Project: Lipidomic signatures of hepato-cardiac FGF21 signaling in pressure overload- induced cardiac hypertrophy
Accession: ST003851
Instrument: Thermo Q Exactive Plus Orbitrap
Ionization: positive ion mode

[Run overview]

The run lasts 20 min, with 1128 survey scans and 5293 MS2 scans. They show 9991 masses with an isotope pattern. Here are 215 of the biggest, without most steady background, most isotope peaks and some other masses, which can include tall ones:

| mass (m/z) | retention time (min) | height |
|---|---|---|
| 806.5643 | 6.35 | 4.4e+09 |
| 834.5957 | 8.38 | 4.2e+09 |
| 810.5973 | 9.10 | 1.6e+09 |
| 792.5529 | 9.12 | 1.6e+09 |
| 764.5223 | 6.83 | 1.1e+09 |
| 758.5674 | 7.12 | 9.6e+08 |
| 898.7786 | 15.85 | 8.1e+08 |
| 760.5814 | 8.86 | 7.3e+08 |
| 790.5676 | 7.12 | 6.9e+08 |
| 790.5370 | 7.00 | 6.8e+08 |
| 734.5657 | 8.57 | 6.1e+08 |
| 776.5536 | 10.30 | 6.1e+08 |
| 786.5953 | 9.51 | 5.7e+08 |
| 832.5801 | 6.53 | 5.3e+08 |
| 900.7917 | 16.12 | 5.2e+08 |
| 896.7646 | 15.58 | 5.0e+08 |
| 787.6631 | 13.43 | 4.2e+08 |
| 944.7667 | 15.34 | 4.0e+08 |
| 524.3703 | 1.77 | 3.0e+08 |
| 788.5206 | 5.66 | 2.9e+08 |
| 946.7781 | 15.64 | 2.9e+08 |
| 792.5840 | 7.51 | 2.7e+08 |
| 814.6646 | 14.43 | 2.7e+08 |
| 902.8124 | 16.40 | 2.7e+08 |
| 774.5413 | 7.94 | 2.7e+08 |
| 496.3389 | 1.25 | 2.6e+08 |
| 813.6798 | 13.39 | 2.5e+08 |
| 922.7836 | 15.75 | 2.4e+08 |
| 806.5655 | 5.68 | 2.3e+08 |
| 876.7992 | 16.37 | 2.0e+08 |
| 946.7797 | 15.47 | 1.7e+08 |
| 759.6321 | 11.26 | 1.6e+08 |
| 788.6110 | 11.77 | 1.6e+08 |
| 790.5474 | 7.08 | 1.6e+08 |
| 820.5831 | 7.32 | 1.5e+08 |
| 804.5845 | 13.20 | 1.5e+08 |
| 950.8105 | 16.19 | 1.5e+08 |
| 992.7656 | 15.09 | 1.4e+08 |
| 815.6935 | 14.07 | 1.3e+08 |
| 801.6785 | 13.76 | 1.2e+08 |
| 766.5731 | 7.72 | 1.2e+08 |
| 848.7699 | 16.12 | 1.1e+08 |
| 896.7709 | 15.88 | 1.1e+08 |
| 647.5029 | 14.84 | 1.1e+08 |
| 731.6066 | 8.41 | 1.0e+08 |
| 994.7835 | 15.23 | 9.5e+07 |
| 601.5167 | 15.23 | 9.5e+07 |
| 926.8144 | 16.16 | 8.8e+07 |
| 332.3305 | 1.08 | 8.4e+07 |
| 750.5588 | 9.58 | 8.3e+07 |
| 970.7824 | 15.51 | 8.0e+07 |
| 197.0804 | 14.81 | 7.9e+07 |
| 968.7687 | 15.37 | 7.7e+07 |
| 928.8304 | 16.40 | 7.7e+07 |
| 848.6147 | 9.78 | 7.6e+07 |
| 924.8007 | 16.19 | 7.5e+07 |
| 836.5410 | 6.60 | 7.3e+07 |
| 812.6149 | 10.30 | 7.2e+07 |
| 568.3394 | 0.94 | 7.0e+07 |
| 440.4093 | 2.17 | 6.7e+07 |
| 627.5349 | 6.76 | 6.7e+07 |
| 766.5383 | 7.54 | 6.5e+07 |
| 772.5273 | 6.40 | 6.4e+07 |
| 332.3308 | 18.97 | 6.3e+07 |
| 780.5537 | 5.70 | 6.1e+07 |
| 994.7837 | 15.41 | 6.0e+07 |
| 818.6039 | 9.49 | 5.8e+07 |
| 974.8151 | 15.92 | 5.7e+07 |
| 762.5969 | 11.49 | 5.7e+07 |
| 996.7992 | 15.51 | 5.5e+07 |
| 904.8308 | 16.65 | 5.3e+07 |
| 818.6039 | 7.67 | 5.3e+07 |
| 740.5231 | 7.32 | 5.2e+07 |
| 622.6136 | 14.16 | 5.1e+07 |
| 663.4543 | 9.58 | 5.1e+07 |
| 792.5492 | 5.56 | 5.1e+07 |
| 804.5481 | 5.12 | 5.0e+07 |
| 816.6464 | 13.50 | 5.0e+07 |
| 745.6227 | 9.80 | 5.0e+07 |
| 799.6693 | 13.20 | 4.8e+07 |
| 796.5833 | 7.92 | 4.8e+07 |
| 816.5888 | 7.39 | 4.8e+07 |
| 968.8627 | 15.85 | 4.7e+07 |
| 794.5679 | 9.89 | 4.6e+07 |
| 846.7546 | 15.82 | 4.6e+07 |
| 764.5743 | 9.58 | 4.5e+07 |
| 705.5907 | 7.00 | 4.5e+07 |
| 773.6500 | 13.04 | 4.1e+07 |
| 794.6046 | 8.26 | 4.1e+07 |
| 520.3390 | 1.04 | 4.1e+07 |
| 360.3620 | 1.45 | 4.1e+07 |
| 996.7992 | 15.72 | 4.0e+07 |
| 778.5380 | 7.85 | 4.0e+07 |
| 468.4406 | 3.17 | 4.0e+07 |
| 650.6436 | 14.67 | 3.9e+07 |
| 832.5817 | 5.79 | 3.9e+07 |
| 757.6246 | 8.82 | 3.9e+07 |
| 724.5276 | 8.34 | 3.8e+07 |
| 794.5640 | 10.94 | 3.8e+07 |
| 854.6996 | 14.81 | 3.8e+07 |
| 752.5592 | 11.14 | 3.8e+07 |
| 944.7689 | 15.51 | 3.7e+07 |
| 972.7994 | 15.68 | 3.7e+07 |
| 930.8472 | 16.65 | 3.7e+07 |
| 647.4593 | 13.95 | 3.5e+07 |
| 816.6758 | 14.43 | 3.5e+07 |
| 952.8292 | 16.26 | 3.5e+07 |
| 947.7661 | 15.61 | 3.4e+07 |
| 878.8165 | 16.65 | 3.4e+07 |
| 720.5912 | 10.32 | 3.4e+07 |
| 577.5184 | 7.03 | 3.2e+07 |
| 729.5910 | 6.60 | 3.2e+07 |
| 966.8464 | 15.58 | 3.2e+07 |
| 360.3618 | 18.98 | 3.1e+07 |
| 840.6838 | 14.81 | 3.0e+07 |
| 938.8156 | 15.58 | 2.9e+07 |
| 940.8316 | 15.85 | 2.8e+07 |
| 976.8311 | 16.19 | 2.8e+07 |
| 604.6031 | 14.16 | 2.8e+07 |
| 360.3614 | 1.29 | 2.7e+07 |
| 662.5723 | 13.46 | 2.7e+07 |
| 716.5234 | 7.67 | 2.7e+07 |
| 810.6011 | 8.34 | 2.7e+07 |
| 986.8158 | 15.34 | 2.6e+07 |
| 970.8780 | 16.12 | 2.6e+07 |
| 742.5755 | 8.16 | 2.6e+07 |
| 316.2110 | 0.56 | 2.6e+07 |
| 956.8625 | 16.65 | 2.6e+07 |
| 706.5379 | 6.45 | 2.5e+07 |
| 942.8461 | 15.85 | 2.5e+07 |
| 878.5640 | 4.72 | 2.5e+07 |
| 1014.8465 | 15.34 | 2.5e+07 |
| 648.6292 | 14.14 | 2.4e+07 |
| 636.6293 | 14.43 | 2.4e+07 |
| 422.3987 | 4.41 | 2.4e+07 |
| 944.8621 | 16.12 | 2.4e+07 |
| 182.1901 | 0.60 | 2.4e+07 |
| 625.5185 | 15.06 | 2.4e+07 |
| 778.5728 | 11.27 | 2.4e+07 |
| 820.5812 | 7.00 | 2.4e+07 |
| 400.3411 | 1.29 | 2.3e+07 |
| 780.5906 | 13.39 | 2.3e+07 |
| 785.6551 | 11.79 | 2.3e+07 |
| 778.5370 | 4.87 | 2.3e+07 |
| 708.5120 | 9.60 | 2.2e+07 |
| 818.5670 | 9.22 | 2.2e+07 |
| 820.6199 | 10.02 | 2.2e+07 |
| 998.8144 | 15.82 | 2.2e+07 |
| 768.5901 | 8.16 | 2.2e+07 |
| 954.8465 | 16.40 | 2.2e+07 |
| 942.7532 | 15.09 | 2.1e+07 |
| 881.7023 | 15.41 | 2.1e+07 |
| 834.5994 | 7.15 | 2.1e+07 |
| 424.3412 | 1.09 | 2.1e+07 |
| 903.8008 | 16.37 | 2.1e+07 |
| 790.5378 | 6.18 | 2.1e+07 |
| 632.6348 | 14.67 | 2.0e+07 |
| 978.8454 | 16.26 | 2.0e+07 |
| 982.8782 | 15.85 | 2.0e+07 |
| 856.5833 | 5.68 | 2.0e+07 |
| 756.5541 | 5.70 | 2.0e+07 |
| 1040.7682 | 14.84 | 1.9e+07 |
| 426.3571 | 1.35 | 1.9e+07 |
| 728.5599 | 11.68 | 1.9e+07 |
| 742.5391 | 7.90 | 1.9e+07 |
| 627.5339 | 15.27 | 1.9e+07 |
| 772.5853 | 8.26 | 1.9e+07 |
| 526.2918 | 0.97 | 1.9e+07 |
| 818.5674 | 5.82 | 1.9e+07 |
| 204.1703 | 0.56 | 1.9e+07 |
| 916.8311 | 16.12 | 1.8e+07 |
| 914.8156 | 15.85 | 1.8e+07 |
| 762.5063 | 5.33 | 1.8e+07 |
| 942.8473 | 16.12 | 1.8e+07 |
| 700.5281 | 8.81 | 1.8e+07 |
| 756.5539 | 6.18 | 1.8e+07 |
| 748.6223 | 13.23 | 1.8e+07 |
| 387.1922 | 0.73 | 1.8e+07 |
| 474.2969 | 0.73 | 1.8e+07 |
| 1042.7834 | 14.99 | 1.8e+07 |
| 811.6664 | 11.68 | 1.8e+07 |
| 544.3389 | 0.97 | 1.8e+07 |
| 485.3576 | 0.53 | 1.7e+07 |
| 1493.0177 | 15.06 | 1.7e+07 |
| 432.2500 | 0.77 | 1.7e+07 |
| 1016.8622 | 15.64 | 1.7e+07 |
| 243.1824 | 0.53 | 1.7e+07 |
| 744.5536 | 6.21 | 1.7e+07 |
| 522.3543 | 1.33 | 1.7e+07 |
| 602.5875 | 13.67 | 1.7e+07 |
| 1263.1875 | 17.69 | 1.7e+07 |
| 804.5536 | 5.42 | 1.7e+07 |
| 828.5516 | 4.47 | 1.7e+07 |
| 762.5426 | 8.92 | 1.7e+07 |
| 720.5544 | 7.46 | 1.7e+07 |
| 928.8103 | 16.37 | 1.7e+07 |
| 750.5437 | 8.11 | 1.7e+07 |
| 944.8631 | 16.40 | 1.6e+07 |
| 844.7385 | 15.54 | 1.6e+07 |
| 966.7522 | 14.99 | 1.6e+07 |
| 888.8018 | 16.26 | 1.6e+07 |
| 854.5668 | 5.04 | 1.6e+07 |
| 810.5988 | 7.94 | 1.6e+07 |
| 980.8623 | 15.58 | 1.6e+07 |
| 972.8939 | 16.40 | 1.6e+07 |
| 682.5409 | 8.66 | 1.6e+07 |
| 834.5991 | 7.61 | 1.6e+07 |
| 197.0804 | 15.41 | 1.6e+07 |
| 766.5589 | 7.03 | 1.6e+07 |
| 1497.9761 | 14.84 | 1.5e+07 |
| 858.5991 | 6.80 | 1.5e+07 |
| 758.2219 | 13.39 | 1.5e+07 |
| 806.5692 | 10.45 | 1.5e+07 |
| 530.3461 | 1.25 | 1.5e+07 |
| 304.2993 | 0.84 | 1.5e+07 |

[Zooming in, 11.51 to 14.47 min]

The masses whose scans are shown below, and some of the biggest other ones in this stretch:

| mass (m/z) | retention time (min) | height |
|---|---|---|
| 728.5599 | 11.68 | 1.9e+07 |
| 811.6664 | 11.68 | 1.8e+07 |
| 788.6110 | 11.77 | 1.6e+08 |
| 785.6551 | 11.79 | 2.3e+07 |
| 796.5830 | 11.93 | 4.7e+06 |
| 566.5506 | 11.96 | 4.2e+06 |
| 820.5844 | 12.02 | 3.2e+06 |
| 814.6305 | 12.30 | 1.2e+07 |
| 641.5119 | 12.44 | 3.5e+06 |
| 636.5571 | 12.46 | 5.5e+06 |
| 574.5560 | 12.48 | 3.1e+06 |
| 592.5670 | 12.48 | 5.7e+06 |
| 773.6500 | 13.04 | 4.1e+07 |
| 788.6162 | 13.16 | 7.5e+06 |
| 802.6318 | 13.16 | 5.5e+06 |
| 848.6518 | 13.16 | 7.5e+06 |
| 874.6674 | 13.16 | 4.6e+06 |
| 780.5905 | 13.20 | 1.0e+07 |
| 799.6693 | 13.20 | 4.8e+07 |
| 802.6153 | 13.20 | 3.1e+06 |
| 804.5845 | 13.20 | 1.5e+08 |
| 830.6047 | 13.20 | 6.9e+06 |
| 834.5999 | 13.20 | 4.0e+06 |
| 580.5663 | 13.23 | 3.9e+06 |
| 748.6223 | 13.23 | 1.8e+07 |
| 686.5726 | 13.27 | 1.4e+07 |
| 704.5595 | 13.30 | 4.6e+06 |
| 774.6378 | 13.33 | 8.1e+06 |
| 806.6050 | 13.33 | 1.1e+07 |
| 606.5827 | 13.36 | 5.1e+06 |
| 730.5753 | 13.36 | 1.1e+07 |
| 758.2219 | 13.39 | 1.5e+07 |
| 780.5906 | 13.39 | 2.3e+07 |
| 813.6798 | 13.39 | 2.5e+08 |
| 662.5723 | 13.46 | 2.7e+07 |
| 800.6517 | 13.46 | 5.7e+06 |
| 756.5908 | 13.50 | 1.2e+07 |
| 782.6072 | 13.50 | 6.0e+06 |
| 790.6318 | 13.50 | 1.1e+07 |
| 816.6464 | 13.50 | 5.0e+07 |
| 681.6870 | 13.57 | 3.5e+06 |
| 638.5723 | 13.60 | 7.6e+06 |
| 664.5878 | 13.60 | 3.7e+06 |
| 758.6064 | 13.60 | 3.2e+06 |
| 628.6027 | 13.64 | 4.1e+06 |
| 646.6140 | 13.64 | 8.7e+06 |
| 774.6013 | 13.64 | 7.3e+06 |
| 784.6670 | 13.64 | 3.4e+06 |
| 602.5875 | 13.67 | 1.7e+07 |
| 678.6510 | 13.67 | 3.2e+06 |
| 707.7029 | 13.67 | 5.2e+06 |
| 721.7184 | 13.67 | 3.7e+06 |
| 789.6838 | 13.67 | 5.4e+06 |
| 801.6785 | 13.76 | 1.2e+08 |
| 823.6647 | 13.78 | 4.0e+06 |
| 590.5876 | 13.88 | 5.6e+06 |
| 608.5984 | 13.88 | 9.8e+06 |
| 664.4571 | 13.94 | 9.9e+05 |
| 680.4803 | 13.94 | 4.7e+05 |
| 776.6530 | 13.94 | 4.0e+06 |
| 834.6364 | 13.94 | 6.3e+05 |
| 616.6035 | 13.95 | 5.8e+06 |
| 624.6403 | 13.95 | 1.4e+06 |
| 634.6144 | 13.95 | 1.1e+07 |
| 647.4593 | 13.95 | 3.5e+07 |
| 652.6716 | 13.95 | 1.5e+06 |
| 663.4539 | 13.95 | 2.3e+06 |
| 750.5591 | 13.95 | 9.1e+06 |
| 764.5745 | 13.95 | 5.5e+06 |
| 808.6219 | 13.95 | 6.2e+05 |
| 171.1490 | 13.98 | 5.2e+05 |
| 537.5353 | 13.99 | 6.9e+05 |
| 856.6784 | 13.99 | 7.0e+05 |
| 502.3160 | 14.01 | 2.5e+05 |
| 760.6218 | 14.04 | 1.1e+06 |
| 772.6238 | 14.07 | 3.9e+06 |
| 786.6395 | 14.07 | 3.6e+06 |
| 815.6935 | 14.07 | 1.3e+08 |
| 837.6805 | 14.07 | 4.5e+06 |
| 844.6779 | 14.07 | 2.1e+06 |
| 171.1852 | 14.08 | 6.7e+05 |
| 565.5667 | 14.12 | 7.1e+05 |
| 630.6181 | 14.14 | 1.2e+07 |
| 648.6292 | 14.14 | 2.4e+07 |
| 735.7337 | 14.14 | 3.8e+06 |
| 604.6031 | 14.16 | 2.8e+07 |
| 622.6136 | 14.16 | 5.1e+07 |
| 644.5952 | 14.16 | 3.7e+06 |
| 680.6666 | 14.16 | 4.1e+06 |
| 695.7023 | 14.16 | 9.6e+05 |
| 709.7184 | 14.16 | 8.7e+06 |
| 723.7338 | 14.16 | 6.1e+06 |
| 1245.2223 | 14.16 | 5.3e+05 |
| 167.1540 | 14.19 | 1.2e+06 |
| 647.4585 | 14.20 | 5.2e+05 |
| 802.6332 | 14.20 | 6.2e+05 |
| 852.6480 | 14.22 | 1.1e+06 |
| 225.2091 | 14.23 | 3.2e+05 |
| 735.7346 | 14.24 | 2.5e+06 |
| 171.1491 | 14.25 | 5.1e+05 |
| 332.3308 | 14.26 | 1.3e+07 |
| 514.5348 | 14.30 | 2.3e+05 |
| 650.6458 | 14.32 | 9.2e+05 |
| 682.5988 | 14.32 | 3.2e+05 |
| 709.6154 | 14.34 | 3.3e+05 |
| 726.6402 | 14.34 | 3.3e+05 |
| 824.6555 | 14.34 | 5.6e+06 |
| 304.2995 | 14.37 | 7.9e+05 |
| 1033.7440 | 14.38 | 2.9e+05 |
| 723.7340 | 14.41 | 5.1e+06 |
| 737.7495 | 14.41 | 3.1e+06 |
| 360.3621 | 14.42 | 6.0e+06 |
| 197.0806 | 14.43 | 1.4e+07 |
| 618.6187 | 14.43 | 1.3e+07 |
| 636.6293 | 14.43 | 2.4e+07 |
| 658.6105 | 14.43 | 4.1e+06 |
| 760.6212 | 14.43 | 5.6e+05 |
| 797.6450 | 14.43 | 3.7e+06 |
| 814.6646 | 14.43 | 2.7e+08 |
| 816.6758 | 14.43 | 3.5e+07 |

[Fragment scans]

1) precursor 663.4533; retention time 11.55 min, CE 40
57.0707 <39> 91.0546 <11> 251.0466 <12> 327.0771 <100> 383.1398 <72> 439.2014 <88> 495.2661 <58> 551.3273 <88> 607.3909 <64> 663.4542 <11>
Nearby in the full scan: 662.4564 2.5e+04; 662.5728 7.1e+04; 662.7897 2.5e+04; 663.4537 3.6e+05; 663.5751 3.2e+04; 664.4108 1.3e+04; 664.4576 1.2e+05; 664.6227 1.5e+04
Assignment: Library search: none. No formula scored well. Losses from the precursor: C4H8 to 607.3909. By mass alone: 91.0546 C7H7+, 57.0707 C4H9+.

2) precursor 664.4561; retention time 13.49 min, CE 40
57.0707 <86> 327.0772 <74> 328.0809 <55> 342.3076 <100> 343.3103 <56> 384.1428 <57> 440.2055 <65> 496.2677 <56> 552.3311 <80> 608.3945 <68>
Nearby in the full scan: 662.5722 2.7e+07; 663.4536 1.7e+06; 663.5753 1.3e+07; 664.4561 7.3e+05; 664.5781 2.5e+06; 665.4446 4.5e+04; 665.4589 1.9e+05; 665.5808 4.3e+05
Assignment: [M+H]+ of C42H63O4P; best candidate, uncertain: Tris(2,4-di-tert-butylphenyl)phosphate, CC(C)(C)c1ccc(OP(=O)(Oc2ccc(C(C)(C)C)cc2C(C)(C)C)Oc2ccc(C(C)(C)C)cc2C(C)(C)C)c(C(C)(C)C)c1. Estimated probability 0.54. Class: Organic phosphoric acids and derivatives. The selected precursor is its M+1 isotope peak. The spectrum may be mixed.

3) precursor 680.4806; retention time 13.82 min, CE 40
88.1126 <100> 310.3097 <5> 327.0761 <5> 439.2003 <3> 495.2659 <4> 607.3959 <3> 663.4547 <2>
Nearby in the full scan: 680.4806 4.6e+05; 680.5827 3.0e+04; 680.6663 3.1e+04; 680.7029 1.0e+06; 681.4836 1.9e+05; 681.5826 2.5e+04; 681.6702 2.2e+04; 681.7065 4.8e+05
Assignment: Composition C42H67NO4P+; not identified further. This ion alone may not settle the call. Estimated probability 0.97.
Peak formulas, by exact mass: 310.3097 C20H40NO+

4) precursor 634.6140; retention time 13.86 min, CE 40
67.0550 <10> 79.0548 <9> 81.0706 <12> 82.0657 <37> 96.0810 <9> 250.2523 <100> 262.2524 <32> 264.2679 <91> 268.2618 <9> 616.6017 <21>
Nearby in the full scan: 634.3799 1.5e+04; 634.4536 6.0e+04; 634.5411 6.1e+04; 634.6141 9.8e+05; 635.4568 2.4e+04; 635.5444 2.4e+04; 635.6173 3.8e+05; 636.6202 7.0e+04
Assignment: Level 3: Cer 41:2;O2 | C41H79NO3 | [M+H]+.
Peak formulas, by exact mass: 67.0550 C5H7+ | 79.0548 C6H7+ | 81.0706 C6H9+ | 82.0657 C5H8N+ | 96.0810 C6H10N+ | 250.2523 C17H32N+ | 262.2524 C18H32N+ | 264.2679 C18H34N+ | 616.6017 C41H78NO2+ (H2O lost)

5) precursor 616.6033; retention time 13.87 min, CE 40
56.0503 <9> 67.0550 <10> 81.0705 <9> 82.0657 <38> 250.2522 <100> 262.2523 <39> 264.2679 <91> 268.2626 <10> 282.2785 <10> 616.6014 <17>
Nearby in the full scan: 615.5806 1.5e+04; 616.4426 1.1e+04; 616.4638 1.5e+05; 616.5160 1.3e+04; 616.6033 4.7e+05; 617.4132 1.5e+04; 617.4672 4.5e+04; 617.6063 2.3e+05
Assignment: Comes out with scan 4, and the two masses fit one molecule, C41H79NO3, as [M+H]+ there and [M+H-H2O]+ here. The ion is then C41H78NO2+.
Peak formulas, by exact mass: 56.0503 C3H6N+ | 67.0550 C5H7+ | 81.0705 C6H9+ | 82.0657 C5H8N+ | 250.2522 C17H32N+ | 262.2523 C18H32N+ | 264.2679 C18H34N+ | 282.2785 C18H36NO+ | 616.6014 C41H78NO2+ (precursor)

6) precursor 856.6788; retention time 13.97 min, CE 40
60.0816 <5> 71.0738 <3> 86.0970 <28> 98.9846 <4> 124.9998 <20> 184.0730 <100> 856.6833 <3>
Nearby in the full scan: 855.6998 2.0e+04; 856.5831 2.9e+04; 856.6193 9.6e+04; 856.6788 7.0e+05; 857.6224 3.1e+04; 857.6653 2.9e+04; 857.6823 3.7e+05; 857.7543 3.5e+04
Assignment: Composition C49H95NO8P+; not identified further. Estimated probability 0.99. Class: Glycerophospholipids.
Peak formulas, by exact mass: 60.0816 C3H10N+ | 86.0970 C5H12N+ | 98.9846 H4O4P+ | 124.9998 C2H6O4P+ | 184.0730 C5H15NO4P+ | 856.6833 C49H95NO8P+ (precursor)

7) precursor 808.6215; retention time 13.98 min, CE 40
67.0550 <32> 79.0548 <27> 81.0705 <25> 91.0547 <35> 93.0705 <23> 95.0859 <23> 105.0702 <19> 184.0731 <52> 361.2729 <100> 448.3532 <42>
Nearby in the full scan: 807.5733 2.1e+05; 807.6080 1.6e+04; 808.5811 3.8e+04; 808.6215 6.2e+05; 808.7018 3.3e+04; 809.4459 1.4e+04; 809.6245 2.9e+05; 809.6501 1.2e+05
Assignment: Composition C47H87NO7P+; not identified further. Estimated probability 0.93. Class: Glycerophospholipids.
Peak formulas, by exact mass: 67.0550 C5H7+ | 79.0548 C6H7+ | 81.0705 C6H9+ | 91.0547 C7H7+ | 93.0705 C7H9+ | 95.0859 C7H11+ | 105.0702 C8H9+ | 184.0731 C5H15NO4P+ | 361.2729 C23H37O3+

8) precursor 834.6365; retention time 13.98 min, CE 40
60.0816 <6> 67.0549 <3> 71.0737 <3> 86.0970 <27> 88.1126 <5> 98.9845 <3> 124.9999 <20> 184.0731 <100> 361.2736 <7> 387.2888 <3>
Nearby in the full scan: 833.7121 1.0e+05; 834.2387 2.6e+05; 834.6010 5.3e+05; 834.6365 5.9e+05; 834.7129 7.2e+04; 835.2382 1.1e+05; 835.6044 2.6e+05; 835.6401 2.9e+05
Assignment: C49H89NO7P+; most likely C49H88NO7P as [M+H]+. No structure assigned. Estimated probability 0.76. The spectrum may be mixed.
Peak formulas, by exact mass: 60.0816 C3H10N+ | 86.0970 C5H12N+ | 88.1126 C5H14N+ | 124.9999 C2H6O4P+ | 184.0731 C5H15NO4P+ | 361.2736 C23H37O3+

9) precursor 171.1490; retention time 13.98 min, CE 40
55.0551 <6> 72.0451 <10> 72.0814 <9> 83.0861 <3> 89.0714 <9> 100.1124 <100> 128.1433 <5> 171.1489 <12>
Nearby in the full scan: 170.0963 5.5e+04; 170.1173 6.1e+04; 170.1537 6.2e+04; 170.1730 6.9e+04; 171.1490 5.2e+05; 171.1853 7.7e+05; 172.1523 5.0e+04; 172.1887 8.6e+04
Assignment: C9H19N2O+; most likely C9H18N2O as [M+H]+. No structure assigned. Estimated probability 0.87. The spectrum may be mixed.
Candidates for C9H18N2O [M+H]+, with the chance of each: 0.21 2-amino-N-cyclohexylpropanamide, CC(N)C(=O)NC1CCCCC1 | 0.79 something else
Peak formulas, by exact mass: 55.0551 C4H7+ | 72.0451 C3H6NO+ (C6H13N lost) | 72.0814 C4H10N+ (C5H9NO lost) | 89.0714 C3H9N2O+ (C6H10 lost) | 100.1124 C6H14N+ (C3H5NO lost) | 128.1433 C8H18N+ (HNCO lost) | 171.1489 C9H19N2O+ (precursor)

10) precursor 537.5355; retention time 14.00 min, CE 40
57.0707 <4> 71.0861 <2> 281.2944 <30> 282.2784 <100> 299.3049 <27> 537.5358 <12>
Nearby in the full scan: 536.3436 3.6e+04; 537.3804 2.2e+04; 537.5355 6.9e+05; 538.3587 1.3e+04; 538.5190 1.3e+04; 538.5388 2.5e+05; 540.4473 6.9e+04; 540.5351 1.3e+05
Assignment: [M+H]+ of C34H68N2O2; a weak lead is N-[2-(hexadecanoylamino)ethyl]hexadecanamide, CCCCCCCCCCCCCCCC(=O)NCCNC(=O)CCCCCCCCCCCCCCC or something close to it. Estimated probability 0.51. Class: Fatty Acyls.
Candidates for C34H68N2O2 [M+H]+, with the chance of each: 0.42 N-[2-(hexadecanoylamino)ethyl]hexadecanamide, CCCCCCCCCCCCCCCC(=O)NCCNC(=O)CCCCCCCCCCCCCCC | 0.04 2-hexyl-N-[2-(2-hexyldecanoylamino)ethyl]decanamide, CCCCCCCCC(CCCCCC)C(=O)NCCNC(=O)C(CCCCCC)CCCCCCCC | 0.54 something else
Peak formulas, by exact mass: 281.2944 C18H37N2+ | 282.2784 C18H36NO+ | 299.3049 C18H39N2O+ | 537.5358 C34H69N2O2+ (precursor)

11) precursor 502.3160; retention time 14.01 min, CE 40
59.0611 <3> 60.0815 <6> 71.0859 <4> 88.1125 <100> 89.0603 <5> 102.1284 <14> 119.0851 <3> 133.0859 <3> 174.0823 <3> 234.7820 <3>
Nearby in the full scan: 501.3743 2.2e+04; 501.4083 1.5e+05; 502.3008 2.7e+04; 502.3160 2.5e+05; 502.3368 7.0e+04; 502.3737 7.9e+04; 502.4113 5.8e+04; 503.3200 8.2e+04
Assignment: Best ion formula, uncertain: C29H44NO6+. This spectrum alone may not be enough to confirm it. Estimated probability 0.82. The spectrum may be mixed.
Peak formulas, by exact mass: 71.0859 C5H11+

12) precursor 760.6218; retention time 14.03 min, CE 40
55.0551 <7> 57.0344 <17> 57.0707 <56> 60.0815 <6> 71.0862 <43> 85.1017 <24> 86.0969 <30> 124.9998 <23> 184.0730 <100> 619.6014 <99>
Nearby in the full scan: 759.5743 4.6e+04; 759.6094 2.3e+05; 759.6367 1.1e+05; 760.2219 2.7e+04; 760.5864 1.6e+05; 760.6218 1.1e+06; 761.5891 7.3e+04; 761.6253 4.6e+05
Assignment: Composition C43H87NO7P+; not identified further. Estimated probability 0.98. Class: Glycerophospholipids.
Peak formulas, by exact mass: 55.0551 C4H7+ | 57.0344 C3H5O+ | 57.0707 C4H9+ | 60.0815 C3H10N+ | 71.0862 C5H11+ | 85.1017 C6H13+ | 86.0969 C5H12N+ | 124.9998 C2H6O4P+ | 184.0730 C5H15NO4P+ | 619.6014 C41H79O3+

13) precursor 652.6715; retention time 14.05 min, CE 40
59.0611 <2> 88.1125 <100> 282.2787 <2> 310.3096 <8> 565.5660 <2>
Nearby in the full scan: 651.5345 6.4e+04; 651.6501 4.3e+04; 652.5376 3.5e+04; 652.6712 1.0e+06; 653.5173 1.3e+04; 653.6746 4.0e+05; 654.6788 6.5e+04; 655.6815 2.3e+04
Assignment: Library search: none. Ranked ion formulas (unconfirmed): C46H86N+, score 0.28; C41H86N3O2+, score 0.11. By mass alone: 88.1125 C5H14N+.

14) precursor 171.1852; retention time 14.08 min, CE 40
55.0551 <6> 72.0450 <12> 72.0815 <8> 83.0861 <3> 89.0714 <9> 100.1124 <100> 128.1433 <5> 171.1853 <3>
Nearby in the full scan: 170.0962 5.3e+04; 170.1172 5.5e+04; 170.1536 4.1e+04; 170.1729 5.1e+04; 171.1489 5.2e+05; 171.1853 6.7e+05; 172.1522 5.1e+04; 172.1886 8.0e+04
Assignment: C10H23N2+; most likely C10H22N2 as [M+H]+. No structure assigned. Estimated probability 0.89.
Peak formulas, by exact mass: 55.0551 C4H7+ | 72.0815 C4H10N+ (C6H13N lost) | 100.1124 C6H14N+ (C4H9N lost) | 128.1433 C8H18N+ (C2H5N lost) | 171.1853 C10H23N2+ (precursor)

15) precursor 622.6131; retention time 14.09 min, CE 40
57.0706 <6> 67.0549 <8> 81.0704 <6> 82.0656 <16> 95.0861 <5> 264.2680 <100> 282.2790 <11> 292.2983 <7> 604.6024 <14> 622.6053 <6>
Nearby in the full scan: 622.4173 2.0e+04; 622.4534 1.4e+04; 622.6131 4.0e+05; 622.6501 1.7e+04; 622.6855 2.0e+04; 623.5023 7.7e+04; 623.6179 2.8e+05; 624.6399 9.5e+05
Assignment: The fragments point to ceramide: Cer 18:1;O2/22:0, C40H79NO3, [M+H]+.
Peak formulas, by exact mass: 57.0706 C4H9+ | 67.0549 C5H7+ | 81.0704 C6H9+ | 82.0656 C5H8N+ | 95.0861 C7H11+ | 264.2680 C18H34N+ | 282.2790 C18H36NO+ | 604.6024 C40H78NO2+ (H2O lost)

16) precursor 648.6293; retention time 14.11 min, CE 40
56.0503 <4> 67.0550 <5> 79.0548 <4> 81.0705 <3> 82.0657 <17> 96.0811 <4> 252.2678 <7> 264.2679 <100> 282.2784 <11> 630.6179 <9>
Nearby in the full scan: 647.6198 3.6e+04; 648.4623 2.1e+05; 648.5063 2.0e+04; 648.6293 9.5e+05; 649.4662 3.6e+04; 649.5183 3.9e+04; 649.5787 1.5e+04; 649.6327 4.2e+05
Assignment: [M+H]+ of Cer 18:1;O2/24:1, C42H81NO3 (rule-based lipid annotation). Double-bond positions are not determined.
Peak formulas, by exact mass: 67.0550 C5H7+ | 82.0657 C5H8N+ | 252.2678 C17H34N+ | 264.2679 C18H34N+ | 282.2784 C18H36NO+ | 630.6179 C42H80NO2+ (H2O lost)

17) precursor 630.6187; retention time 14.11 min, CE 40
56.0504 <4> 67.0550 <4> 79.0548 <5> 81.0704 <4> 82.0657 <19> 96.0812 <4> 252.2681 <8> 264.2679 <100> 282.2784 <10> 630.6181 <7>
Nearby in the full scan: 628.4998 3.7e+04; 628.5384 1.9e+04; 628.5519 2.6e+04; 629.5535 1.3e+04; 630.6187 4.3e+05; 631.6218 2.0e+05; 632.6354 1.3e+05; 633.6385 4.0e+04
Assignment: Comes out with scan 16, and together they fit one molecule, C42H81NO3, as [M+H]+ there and [M+H-H2O]+ here. That would make the ion C42H80NO2+.
Peak formulas, by exact mass: 56.0504 C3H6N+ | 67.0550 C5H7+ | 79.0548 C6H7+ | 81.0704 C6H9+ | 82.0657 C5H8N+ | 96.0812 C6H10N+ | 252.2681 C17H34N+ | 264.2679 C18H34N+ | 282.2784 C18H36NO+ | 630.6181 C42H80NO2+ (precursor)

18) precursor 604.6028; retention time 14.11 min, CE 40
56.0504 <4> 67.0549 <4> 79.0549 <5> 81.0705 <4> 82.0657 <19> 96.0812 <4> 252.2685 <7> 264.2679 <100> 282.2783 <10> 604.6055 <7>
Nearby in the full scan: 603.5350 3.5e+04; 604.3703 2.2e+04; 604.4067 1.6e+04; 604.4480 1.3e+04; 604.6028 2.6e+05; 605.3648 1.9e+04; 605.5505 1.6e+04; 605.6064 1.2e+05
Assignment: Appears at about the same time as scan 15, and together they fit one molecule, C40H79NO3, as [M+H]+ there and [M+H-H2O]+ here. So this ion is probably C40H78NO2+.
Peak formulas, by exact mass: 67.0549 C5H7+ | 79.0549 C6H7+ | 81.0705 C6H9+ | 82.0657 C5H8N+ | 252.2685 C17H34N+ | 264.2679 C18H34N+ | 282.2783 C18H36NO+ | 604.6055 C40H78NO2+ (precursor)

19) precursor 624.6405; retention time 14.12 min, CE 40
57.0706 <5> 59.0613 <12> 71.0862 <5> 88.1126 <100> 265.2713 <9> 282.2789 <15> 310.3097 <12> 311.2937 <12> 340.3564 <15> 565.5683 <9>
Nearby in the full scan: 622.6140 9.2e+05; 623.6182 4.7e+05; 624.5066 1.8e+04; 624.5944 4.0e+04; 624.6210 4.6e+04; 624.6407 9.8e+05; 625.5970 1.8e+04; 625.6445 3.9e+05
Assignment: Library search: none. Ranked ion formulas (unconfirmed): C44H82N+, score 0.13. By mass alone: 88.1126 C5H14N+, 59.0613 C2H7N2+, 57.0706 C4H9+.

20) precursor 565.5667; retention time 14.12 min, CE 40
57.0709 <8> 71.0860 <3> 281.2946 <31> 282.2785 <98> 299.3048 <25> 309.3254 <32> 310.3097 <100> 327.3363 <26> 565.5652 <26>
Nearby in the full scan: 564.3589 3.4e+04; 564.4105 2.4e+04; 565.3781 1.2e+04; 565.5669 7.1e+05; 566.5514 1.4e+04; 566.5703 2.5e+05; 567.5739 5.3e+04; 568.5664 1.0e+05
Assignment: Likely N-[2-(hexadecanoylamino)ethyl]octadecanamide, CCCCCCCCCCCCCCCCCC(=O)NCCNC(=O)CCCCCCCCCCCCCCC or a close isomer (C36H72N2O2, [M+H]+). Estimated probability 0.73. Class: Fatty Acyls.
Peak formulas, by exact mass: 57.0709 C4H9+ | 281.2946 C18H37N2+ | 282.2785 C18H36NO+ | 299.3048 C18H39N2O+ | 309.3254 C20H41N2+ | 310.3097 C20H40NO+ | 327.3363 C20H43N2O+ | 565.5652 C36H73N2O2+ (precursor)

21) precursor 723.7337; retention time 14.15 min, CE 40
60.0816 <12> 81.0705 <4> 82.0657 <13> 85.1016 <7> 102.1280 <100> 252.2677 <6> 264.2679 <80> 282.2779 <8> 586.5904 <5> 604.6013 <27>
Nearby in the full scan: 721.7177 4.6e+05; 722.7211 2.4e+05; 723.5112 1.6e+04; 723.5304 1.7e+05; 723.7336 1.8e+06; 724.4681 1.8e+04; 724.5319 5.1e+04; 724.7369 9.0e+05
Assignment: C46H95N2O3+; most likely C46H91NO3 as [M+NH4]+. No structure assigned. This scan alone may not settle the call. Estimated probability 0.76.
Peak formulas, by exact mass: 60.0816 C3H10N+ | 82.0657 C5H8N+ | 85.1016 C6H13+ | 102.1280 C6H16N+ | 264.2679 C18H34N+

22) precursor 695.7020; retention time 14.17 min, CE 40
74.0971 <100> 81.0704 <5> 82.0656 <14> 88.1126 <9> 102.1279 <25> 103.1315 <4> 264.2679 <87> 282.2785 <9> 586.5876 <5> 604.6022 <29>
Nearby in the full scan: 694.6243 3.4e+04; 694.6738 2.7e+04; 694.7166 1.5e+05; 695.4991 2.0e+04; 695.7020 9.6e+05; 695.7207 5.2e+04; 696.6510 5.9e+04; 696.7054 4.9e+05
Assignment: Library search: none. Ranked ion formulas (unconfirmed): C44H91N2O3+, score 0.72. Top candidate: [M+H]+ of C44H90N2O3. Assuming C44H91N2O3+: fragments: 282.2785 C18H36NO+, 264.2679 C18H34N+, 102.1279 C6H16N+, 88.1126 C5H14N+, 82.0656 C5H8N+, 81.0704 C6H9+, 74.0971 C4H12N+.

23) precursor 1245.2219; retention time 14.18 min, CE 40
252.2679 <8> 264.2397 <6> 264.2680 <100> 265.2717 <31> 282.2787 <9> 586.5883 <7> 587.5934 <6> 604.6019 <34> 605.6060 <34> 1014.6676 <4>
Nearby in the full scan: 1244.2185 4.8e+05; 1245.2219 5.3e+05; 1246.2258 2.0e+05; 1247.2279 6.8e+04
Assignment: Composition C80H159N2O6+; not identified further. The selected precursor is its M+1 isotope peak. Estimated probability 0.95.

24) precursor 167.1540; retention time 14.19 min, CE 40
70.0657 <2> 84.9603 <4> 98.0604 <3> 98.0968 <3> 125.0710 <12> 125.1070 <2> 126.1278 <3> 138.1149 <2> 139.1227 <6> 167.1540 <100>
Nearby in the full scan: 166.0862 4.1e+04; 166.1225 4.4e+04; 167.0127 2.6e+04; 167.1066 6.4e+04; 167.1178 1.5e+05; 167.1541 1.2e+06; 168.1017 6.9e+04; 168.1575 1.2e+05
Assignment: Best ion formula, uncertain: C10H19N2+.

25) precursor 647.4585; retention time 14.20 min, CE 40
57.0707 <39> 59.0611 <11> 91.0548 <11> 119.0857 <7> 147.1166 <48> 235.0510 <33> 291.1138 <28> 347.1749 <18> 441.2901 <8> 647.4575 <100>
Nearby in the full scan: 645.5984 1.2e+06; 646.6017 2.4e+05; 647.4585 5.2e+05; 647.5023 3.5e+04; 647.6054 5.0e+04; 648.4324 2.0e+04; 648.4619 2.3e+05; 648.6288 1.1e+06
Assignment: [M+H]+ of C42H63O3P; best candidate, uncertain: Irgafos 168, CC(C)(C)c1ccc(OP(Oc2ccc(C(C)(C)C)cc2C(C)(C)C)Oc2ccc(C(C)(C)C)cc2C(C)(C)C)c(C(C)(C)C)c1. Estimated probability 0.51.
Candidates for C42H63O3P [M+H]+, with the chance of each: 0.51 Irgafos 168, CC(C)(C)c1ccc(OP(Oc2ccc(C(C)(C)C)cc2C(C)(C)C)Oc2ccc(C(C)(C)C)cc2C(C)(C)C)c(C(C)(C)C)c1 | 0.49 something else
Peak formulas, by exact mass: 57.0707 C4H9+ | 91.0548 C7H7+ | 119.0857 C9H11+ | 147.1166 C11H15+ | 291.1138 C16H20O3P+ | 647.4575 C42H64O3P+ (precursor)

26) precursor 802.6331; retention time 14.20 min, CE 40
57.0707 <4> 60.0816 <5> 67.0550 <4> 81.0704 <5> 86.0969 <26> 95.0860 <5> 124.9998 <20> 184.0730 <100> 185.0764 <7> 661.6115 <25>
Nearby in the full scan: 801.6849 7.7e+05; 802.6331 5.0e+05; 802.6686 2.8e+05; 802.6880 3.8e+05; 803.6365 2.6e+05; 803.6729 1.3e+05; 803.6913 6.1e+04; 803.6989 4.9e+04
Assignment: Composition C45H89NO8P+; not identified further. Estimated probability 1.00. Class: Glycerophospholipids.
Peak formulas, by exact mass: 60.0816 C3H10N+ | 67.0550 C5H7+ | 81.0704 C6H9+ | 86.0969 C5H12N+ | 95.0860 C7H11+ | 124.9998 C2H6O4P+ | 184.0730 C5H15NO4P+ | 661.6115 C43H81O4+

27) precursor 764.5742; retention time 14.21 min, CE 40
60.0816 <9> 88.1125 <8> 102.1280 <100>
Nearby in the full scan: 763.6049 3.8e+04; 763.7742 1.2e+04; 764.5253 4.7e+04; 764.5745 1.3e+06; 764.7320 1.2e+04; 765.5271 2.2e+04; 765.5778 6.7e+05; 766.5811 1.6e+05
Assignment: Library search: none. No formula scored well. By mass alone: 102.1280 C6H16N+, 88.1125 C5H14N+, 60.0816 C3H10N+.

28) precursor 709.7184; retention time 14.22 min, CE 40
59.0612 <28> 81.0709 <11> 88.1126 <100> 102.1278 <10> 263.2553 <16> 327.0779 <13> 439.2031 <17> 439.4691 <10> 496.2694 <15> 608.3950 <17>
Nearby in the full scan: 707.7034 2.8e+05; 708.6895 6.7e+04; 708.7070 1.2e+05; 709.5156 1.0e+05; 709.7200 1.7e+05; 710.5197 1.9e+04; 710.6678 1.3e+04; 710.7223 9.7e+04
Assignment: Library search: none. Ranked ion formulas (unconfirmed): C45H93N2O3+, score 0.36. By mass alone: 102.1278 C6H16N+, 88.1126 C5H14N+, 81.0709 C6H9+, 59.0612 C2H7N2+.

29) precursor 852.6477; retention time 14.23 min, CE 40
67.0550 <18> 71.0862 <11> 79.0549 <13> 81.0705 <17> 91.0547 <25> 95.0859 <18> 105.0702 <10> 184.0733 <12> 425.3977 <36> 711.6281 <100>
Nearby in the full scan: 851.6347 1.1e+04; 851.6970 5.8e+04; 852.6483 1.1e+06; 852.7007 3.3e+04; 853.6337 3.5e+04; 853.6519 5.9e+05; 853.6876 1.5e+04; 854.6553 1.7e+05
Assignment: Composition C49H91NO8P+; not identified further. Estimated probability 0.97. Class: Glycerophospholipids.
Peak formulas, by exact mass: 67.0550 C5H7+ | 71.0862 C5H11+ | 79.0549 C6H7+ | 81.0705 C6H9+ | 91.0547 C7H7+ | 95.0859 C7H11+ | 105.0702 C8H9+ | 184.0733 C5H15NO4P+ | 425.3977 C27H53O3+ | 711.6281 C47H83O4+

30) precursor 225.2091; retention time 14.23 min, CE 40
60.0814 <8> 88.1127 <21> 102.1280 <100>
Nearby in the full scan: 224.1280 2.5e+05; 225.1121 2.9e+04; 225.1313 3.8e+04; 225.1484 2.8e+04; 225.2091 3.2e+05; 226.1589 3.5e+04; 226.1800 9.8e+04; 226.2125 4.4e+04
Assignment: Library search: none. No formula scored well. By mass alone: 102.1280 C6H16N+, 88.1127 C5H14N+, 60.0814 C3H10N+.

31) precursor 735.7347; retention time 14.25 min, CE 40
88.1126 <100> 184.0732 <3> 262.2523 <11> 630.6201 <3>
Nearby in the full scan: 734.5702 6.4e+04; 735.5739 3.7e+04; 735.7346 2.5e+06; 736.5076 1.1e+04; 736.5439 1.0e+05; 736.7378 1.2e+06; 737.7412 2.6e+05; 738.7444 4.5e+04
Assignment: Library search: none. Ranked ion formulas (unconfirmed): C47H95N2O3+, score 0.35. By mass alone: 88.1126 C5H14N+.

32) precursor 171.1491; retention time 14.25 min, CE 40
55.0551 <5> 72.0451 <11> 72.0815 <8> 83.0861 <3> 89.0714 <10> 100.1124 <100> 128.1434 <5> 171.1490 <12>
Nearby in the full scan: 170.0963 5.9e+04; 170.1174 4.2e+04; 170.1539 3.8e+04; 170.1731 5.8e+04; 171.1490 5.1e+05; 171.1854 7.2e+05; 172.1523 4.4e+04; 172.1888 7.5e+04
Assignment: C9H19N2O+; most likely C9H18N2O as [M+H]+. No structure assigned. Estimated probability 0.87. The spectrum may be mixed.
Candidates for C9H18N2O [M+H]+, with the chance of each: 0.21 2-amino-N-cyclohexylpropanamide, CC(N)C(=O)NC1CCCCC1 | 0.79 something else
Peak formulas, by exact mass: 55.0551 C4H7+ | 72.0451 C3H6NO+ (C6H13N lost) | 72.0815 C4H10N+ (C5H9NO lost) | 89.0714 C3H9N2O+ (C6H10 lost) | 100.1124 C6H14N+ (C3H5NO lost) | 128.1434 C8H18N+ (HNCO lost) | 171.1490 C9H19N2O+ (precursor)

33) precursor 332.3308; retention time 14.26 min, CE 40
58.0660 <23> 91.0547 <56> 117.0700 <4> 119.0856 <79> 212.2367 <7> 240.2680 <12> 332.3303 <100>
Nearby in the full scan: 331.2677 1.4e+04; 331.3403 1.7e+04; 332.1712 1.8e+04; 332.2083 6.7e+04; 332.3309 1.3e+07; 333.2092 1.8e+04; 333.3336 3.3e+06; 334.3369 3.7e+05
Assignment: Best ion formula, uncertain: C23H42N+. Estimated probability 0.79.
Candidates for C23H42N [M]+, with the chance of each: 0.27 dodecyl-[(4-ethylphenyl)methyl]-dimethylazanium, CCCCCCCCCCCC[N+](C)(C)Cc1ccc(CC)cc1 | 0.08 Benzyl-dimethyl-tetradecylammonium, CCCCCCCCCCCCCC[N+](C)(C)Cc1ccccc1 | 0.06 dodecyl-dimethyl-(1-phenylpropan-2-yl)azanium, CCCCCCCCCCCC[N+](C)(C)C(C)Cc1ccccc1 | 0.59 something else
Peak formulas, by exact mass: 58.0660 C3H8N+ | 91.0547 C7H7+ | 117.0700 C9H9+ | 119.0856 C9H11+ | 212.2367 C14H30N+ | 240.2680 C16H34N+ (C7H8 lost) | 332.3303 C23H42N+ (precursor)

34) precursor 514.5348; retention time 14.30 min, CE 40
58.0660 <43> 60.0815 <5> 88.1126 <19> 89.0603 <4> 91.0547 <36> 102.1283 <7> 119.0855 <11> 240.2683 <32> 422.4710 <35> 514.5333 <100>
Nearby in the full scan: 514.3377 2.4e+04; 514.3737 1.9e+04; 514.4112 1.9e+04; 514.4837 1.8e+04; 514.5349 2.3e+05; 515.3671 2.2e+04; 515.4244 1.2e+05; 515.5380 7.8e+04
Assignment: C36H68N+; most likely C36H68N as [M]+. No structure assigned. Estimated probability 0.94. Class: Benzene and substituted derivatives.
Peak formulas, by exact mass: 58.0660 C3H8N+ | 60.0815 C3H10N+ | 88.1126 C5H14N+ | 91.0547 C7H7+ | 102.1283 C6H16N+ | 119.0855 C9H11+ | 240.2683 C16H34N+ | 422.4710 C29H60N+ (C7H8 lost) | 514.5333 C36H68N+ (precursor)

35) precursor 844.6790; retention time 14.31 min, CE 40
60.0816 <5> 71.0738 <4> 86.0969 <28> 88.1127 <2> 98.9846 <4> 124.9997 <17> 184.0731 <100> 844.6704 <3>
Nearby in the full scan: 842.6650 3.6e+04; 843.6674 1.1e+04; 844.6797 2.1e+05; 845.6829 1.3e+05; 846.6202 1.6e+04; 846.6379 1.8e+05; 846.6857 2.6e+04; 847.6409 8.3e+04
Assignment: Lipid: PC 40:1 (C48H94NO8P, [M+H]+).
Peak formulas, by exact mass: 60.0816 C3H10N+ | 86.0969 C5H12N+ | 124.9997 C2H6O4P+ | 184.0731 C5H15NO4P+

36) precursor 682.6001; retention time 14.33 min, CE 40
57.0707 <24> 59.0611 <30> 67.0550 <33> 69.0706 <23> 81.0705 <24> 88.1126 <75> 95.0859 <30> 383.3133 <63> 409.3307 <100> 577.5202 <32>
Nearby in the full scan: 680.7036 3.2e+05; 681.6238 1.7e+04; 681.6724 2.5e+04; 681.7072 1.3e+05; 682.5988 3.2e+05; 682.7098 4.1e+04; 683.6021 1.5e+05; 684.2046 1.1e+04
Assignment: Composition C41H80NO6+; not identified further. Estimated probability 0.97. Class: Glycerolipids. This scan alone may not settle the call.
Peak formulas, by exact mass: 57.0707 C4H9+ | 67.0550 C5H7+ | 69.0706 C5H9+ | 81.0705 C6H9+ | 95.0859 C7H11+ | 409.3307 C25H45O4+ | 577.5202 C37H69O4+

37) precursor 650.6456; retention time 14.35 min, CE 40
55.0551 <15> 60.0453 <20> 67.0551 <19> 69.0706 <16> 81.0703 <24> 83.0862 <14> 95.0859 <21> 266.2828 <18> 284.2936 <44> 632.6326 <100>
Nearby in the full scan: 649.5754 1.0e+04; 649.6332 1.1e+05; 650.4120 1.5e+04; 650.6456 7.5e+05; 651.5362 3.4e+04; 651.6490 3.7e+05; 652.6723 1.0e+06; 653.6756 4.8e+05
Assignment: [M+H]+ of Cer 42:1;O2, C42H83NO3. Estimated probability 0.95.
Peak formulas, by exact mass: 55.0551 C4H7+ | 60.0453 C2H6NO+ | 67.0551 C5H7+ | 69.0706 C5H9+ | 81.0703 C6H9+ | 83.0862 C6H11+ | 95.0859 C7H11+ | 632.6326 C42H82NO2+ (H2O lost)

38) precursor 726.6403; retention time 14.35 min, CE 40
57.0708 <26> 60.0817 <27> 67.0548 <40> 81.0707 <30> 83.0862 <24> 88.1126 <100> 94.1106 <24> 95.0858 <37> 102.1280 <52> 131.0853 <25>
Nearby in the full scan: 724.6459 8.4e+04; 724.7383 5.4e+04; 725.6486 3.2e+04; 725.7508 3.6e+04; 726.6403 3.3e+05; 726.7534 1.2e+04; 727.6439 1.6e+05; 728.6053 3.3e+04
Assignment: Best ion formula, uncertain: C47H84NO4+. This spectrum alone may not be enough to confirm it. Estimated probability 0.65.
Peak formulas, by exact mass: 57.0708 C4H9+ | 67.0548 C5H7+ | 81.0707 C6H9+ | 83.0862 C6H11+ | 95.0858 C7H11+ | 131.0853 C10H11+

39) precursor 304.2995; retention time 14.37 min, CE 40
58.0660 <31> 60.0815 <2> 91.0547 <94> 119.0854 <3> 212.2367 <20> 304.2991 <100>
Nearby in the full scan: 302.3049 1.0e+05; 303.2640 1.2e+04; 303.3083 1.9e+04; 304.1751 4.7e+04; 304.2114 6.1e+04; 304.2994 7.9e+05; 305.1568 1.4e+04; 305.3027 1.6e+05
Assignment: [M]+ of C21H38N: Benzododecinium, CCCCCCCCCCCC[N+](C)(C)Cc1ccccc1, or an isomer much like it. Estimated probability 0.97. Class: Benzene and substituted derivatives.
Peak formulas, by exact mass: 58.0660 C3H8N+ | 91.0547 C7H7+ | 212.2367 C14H30N+ (C7H8 lost) | 304.2991 C21H38N+ (precursor)

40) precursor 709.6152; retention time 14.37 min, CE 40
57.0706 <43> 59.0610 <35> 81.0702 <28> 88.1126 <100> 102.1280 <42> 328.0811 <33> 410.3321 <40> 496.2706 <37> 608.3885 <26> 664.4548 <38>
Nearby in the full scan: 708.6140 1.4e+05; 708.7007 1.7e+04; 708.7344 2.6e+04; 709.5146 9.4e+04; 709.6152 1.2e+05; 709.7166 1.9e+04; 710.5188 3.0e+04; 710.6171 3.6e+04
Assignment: Composition C43H82NO6+; not identified further. The selected precursor is its M+1 isotope peak. The spectrum may be mixed.

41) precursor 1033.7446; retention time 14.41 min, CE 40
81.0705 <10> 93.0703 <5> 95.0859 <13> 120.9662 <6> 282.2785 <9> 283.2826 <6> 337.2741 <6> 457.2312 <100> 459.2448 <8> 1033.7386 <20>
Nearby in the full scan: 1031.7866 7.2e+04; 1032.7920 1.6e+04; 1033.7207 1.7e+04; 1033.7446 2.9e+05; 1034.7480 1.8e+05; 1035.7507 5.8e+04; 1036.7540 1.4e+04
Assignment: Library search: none. No formula scored well. By mass alone: 95.0859 C7H11+, 81.0705 C6H9+.

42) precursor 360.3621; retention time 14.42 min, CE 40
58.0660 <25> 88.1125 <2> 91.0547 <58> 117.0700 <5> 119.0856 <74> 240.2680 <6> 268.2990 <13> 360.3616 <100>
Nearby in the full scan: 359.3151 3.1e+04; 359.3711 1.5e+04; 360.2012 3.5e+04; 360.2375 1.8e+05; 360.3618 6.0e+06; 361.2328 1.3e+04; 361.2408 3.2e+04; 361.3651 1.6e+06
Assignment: C25H46N+; most likely C25H46N as [M]+. No structure assigned. Estimated probability 0.97. Class: Benzene and substituted derivatives.
Candidates for C25H46N [M]+, with the chance of each: 0.49 (4-ethylphenyl)methyl-dimethyl-tetradecylazanium, CCCCCCCCCCCCCC[N+](C)(C)Cc1ccc(CC)cc1 | 0.13 Cetalkonium, CCCCCCCCCCCCCCCC[N+](C)(C)Cc1ccccc1 | 0.38 something else
Peak formulas, by exact mass: 58.0660 C3H8N+ | 91.0547 C7H7+ | 117.0700 C9H9+ | 119.0856 C9H11+ | 240.2680 C16H34N+ | 268.2990 C18H38N+ (C7H8 lost) | 360.3616 C25H46N+ (precursor)

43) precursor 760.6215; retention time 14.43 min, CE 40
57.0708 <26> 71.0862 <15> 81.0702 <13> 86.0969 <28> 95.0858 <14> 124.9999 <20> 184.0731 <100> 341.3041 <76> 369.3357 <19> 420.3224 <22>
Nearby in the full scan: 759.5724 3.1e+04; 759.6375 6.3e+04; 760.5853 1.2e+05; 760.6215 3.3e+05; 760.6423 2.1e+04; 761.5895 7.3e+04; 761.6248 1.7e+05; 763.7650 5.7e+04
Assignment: Lipid: PC O-35:1 (C43H86NO7P, [M+H]+). Only the total of carbons and double bonds is known.
Peak formulas, by exact mass: 57.0708 C4H9+ | 71.0862 C5H11+ | 81.0702 C6H9+ | 86.0969 C5H12N+ | 95.0858 C7H11+ | 124.9999 C2H6O4P+ | 184.0731 C5H15NO4P+ | 341.3041 C21H41O3+ | 369.3357 C23H45O3+ | 420.3224 C22H47NO4P+

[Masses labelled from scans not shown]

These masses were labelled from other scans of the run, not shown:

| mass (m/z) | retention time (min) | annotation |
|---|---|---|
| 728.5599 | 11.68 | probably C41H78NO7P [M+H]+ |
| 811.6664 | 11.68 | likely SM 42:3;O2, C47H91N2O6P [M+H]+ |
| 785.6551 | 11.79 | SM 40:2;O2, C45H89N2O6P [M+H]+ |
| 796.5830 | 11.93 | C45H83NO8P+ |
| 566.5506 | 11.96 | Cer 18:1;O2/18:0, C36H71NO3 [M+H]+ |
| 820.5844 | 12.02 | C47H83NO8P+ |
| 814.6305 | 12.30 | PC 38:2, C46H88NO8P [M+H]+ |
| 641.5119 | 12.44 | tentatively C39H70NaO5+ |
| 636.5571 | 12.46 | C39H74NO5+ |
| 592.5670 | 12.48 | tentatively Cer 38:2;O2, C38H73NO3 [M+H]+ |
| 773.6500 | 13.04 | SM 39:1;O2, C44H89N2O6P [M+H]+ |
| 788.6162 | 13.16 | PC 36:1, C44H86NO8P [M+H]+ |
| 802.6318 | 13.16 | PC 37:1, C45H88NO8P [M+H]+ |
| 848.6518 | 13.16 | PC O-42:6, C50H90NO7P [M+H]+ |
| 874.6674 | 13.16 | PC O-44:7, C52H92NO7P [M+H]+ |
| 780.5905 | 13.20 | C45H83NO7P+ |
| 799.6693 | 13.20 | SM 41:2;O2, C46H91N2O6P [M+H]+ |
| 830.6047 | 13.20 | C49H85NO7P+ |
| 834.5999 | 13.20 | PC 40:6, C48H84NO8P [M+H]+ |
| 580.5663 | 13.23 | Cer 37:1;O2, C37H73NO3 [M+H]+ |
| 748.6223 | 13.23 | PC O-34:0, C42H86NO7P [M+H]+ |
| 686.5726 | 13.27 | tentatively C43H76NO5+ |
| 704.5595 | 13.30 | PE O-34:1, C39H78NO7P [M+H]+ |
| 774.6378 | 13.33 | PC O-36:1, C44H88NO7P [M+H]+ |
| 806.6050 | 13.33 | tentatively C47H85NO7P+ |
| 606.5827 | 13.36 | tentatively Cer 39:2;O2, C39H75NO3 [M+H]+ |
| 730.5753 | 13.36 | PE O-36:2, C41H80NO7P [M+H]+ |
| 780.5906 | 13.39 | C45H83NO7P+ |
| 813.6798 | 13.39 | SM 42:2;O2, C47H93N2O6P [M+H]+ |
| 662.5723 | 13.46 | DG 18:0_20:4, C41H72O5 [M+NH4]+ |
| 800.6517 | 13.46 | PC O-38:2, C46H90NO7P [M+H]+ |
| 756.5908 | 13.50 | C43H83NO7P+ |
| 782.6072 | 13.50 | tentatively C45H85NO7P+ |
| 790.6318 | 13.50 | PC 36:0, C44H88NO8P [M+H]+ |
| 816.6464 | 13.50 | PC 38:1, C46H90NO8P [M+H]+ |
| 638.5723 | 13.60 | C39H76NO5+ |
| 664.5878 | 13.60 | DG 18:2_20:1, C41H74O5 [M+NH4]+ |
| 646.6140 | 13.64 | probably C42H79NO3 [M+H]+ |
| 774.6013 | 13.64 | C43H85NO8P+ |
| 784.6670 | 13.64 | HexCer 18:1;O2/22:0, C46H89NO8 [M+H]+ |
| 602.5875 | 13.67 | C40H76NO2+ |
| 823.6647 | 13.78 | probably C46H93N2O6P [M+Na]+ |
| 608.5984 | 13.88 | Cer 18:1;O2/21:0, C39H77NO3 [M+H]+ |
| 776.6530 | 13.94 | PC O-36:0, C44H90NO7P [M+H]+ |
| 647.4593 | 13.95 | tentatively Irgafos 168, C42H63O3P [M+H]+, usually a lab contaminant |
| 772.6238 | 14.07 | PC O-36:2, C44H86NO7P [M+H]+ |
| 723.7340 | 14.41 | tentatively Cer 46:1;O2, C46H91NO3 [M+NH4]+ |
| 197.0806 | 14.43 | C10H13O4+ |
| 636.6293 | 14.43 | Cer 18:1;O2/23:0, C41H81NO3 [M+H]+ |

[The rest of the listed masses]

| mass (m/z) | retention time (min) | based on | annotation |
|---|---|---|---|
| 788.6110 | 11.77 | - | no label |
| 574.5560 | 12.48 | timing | probably [M+H-H2O]+ of the molecule that gives 592.5670 (tentatively Cer 38:2;O2) |
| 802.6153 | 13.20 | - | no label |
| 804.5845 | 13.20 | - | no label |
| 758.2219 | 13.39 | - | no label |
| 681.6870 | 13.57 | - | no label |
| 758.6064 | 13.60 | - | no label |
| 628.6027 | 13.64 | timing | probably [M+H-H2O]+ of the molecule that gives 646.6140 (C42H79NO3) |
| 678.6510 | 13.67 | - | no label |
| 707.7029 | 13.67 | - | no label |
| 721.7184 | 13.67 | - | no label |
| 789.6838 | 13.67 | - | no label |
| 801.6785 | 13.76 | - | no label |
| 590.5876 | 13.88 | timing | probably [M+H-H2O]+ of the molecule that gives 608.5984 (Cer 18:1;O2/21:0) |
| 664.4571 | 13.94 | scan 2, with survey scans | probably an isotope peak of 663.4539 |
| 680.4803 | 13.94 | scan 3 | probably C42H67NO4P+ |
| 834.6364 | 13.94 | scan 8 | probably C49H88NO7P [M+H]+ (the spectrum may be mixed) |
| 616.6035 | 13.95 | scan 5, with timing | probably [M+H-H2O]+ of the molecule that gives 634.6144 (Cer 41:2;O2) |
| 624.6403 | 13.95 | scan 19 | no label |
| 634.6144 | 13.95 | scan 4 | Cer 41:2;O2, C41H79NO3 [M+H]+ |
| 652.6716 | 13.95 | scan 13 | no label |
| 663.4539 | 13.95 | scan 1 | no label |
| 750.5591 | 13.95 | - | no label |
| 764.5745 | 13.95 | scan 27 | no label |
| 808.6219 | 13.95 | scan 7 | C47H87NO7P+ |
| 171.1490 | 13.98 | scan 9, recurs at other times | probably C9H18N2O [M+H]+ (the spectrum may be mixed) (perhaps background, or a peak's tail) |
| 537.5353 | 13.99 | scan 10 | tentatively N-[2-(hexadecanoylamino)ethyl]hexadecanamide or an isomer, C34H68N2O2 [M+H]+, usually a lab contaminant |
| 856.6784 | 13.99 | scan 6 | C49H95NO8P+ |
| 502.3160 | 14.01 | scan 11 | tentatively C29H44NO6+ (the spectrum may be mixed) |
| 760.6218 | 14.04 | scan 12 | C43H87NO7P+ |
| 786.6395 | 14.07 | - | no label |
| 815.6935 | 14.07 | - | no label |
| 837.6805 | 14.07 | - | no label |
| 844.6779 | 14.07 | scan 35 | PC 40:1, C48H94NO8P [M+H]+ |
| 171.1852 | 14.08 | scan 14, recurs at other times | probably C10H22N2 [M+H]+ (perhaps background, or a peak's tail) |
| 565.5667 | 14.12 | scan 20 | likely N-[2-(hexadecanoylamino)ethyl]octadecanamide or an isomer, C36H72N2O2 [M+H]+, usually a lab contaminant |
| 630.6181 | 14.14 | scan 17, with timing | probably [M+H-H2O]+ of the molecule that gives 648.6292 (Cer 18:1;O2/24:1) |
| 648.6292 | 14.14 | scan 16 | Cer 18:1;O2/24:1, C42H81NO3 [M+H]+ |
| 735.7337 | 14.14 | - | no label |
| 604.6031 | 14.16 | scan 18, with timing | probably [M+H-H2O]+ of the molecule that gives 622.6136 (Cer 18:1;O2/22:0) |
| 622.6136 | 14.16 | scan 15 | Cer 18:1;O2/22:0, C40H79NO3 [M+H]+ |
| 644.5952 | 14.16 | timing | probably [M+Na]+ of the molecule that gives 622.6136 (Cer 18:1;O2/22:0) |
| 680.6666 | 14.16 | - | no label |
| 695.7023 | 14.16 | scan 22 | no label |
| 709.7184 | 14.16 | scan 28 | no label |
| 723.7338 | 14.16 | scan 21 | probably C46H91NO3 [M+NH4]+ |
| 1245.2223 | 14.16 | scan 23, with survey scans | probably an isotope peak of 1244.2189 |
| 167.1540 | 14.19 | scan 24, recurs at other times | tentatively C10H19N2+ (perhaps background, or a peak's tail) |
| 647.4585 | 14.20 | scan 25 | tentatively Irgafos 168, C42H63O3P [M+H]+, usually a lab contaminant |
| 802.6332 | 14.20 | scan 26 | C45H89NO8P+ |
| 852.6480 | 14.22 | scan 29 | C49H91NO8P+ |
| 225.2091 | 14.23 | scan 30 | no label |
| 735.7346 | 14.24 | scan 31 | no label |
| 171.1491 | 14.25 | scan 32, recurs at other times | probably C9H18N2O [M+H]+ (the spectrum may be mixed) (perhaps background, or a peak's tail) |
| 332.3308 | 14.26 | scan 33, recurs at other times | tentatively C23H42N+ (perhaps background, or a peak's tail) |
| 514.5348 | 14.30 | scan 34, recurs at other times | probably C36H68N [M]+ (perhaps background, or a peak's tail) |
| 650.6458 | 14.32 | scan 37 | Cer 42:1;O2, C42H83NO3 [M+H]+ |
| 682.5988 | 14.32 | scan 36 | probably C41H80NO6+ |
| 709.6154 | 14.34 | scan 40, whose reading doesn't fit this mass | no label |
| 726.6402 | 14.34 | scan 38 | tentatively C47H84NO4+ |
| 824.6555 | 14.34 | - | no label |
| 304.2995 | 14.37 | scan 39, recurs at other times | Benzododecinium or an isomer, C21H38N [M]+, usually a lab contaminant (perhaps background, or a peak's tail) |
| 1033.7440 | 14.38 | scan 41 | no label |
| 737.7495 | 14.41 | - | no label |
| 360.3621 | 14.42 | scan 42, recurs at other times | probably C25H46N [M]+ (perhaps background, or a peak's tail) |
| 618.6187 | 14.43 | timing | probably [M+H-H2O]+ of the molecule that gives 636.6293 (Cer 18:1;O2/23:0) |
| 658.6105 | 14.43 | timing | probably [M+Na]+ of the molecule that gives 636.6293 (Cer 18:1;O2/23:0) |
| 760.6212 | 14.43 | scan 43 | PC O-35:1, C43H86NO7P [M+H]+ |
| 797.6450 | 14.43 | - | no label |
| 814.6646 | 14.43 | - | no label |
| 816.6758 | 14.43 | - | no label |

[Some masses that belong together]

- At 12.48 min, 2 masses probably come from one molecule, tentatively Cer 38:2;O2 (C38H73NO3): 592.5670 [M+H]+ and 574.5560 [M+H-H2O]+.
- At 13.64 min, 2 masses probably come from one molecule, C42H79NO3: 646.6140 [M+H]+ and 628.6027 [M+H-H2O]+.
- At 13.88 min, 2 masses probably come from one molecule, Cer 18:1;O2/21:0 (C39H77NO3): 608.5984 [M+H]+ and 590.5876 [M+H-H2O]+.
- At 13.95 min, 2 masses probably come from one molecule, Cer 41:2;O2 (C41H79NO3): 634.6144 [M+H]+ and 616.6035 [M+H-H2O]+.
- At 14.14 min, 2 masses probably come from one molecule, Cer 18:1;O2/24:1 (C42H81NO3): 648.6292 [M+H]+ and 630.6181 [M+H-H2O]+.
- At 14.16 min, 3 masses probably come from one molecule, Cer 18:1;O2/22:0 (C40H79NO3): 622.6136 [M+H]+, 644.5952 [M+Na]+ and 604.6031 [M+H-H2O]+.
- At 14.43 min, 3 masses probably come from one molecule, Cer 18:1;O2/23:0 (C41H81NO3): 636.6293 [M+H]+, 658.6105 [M+Na]+ and 618.6187 [M+H-H2O]+.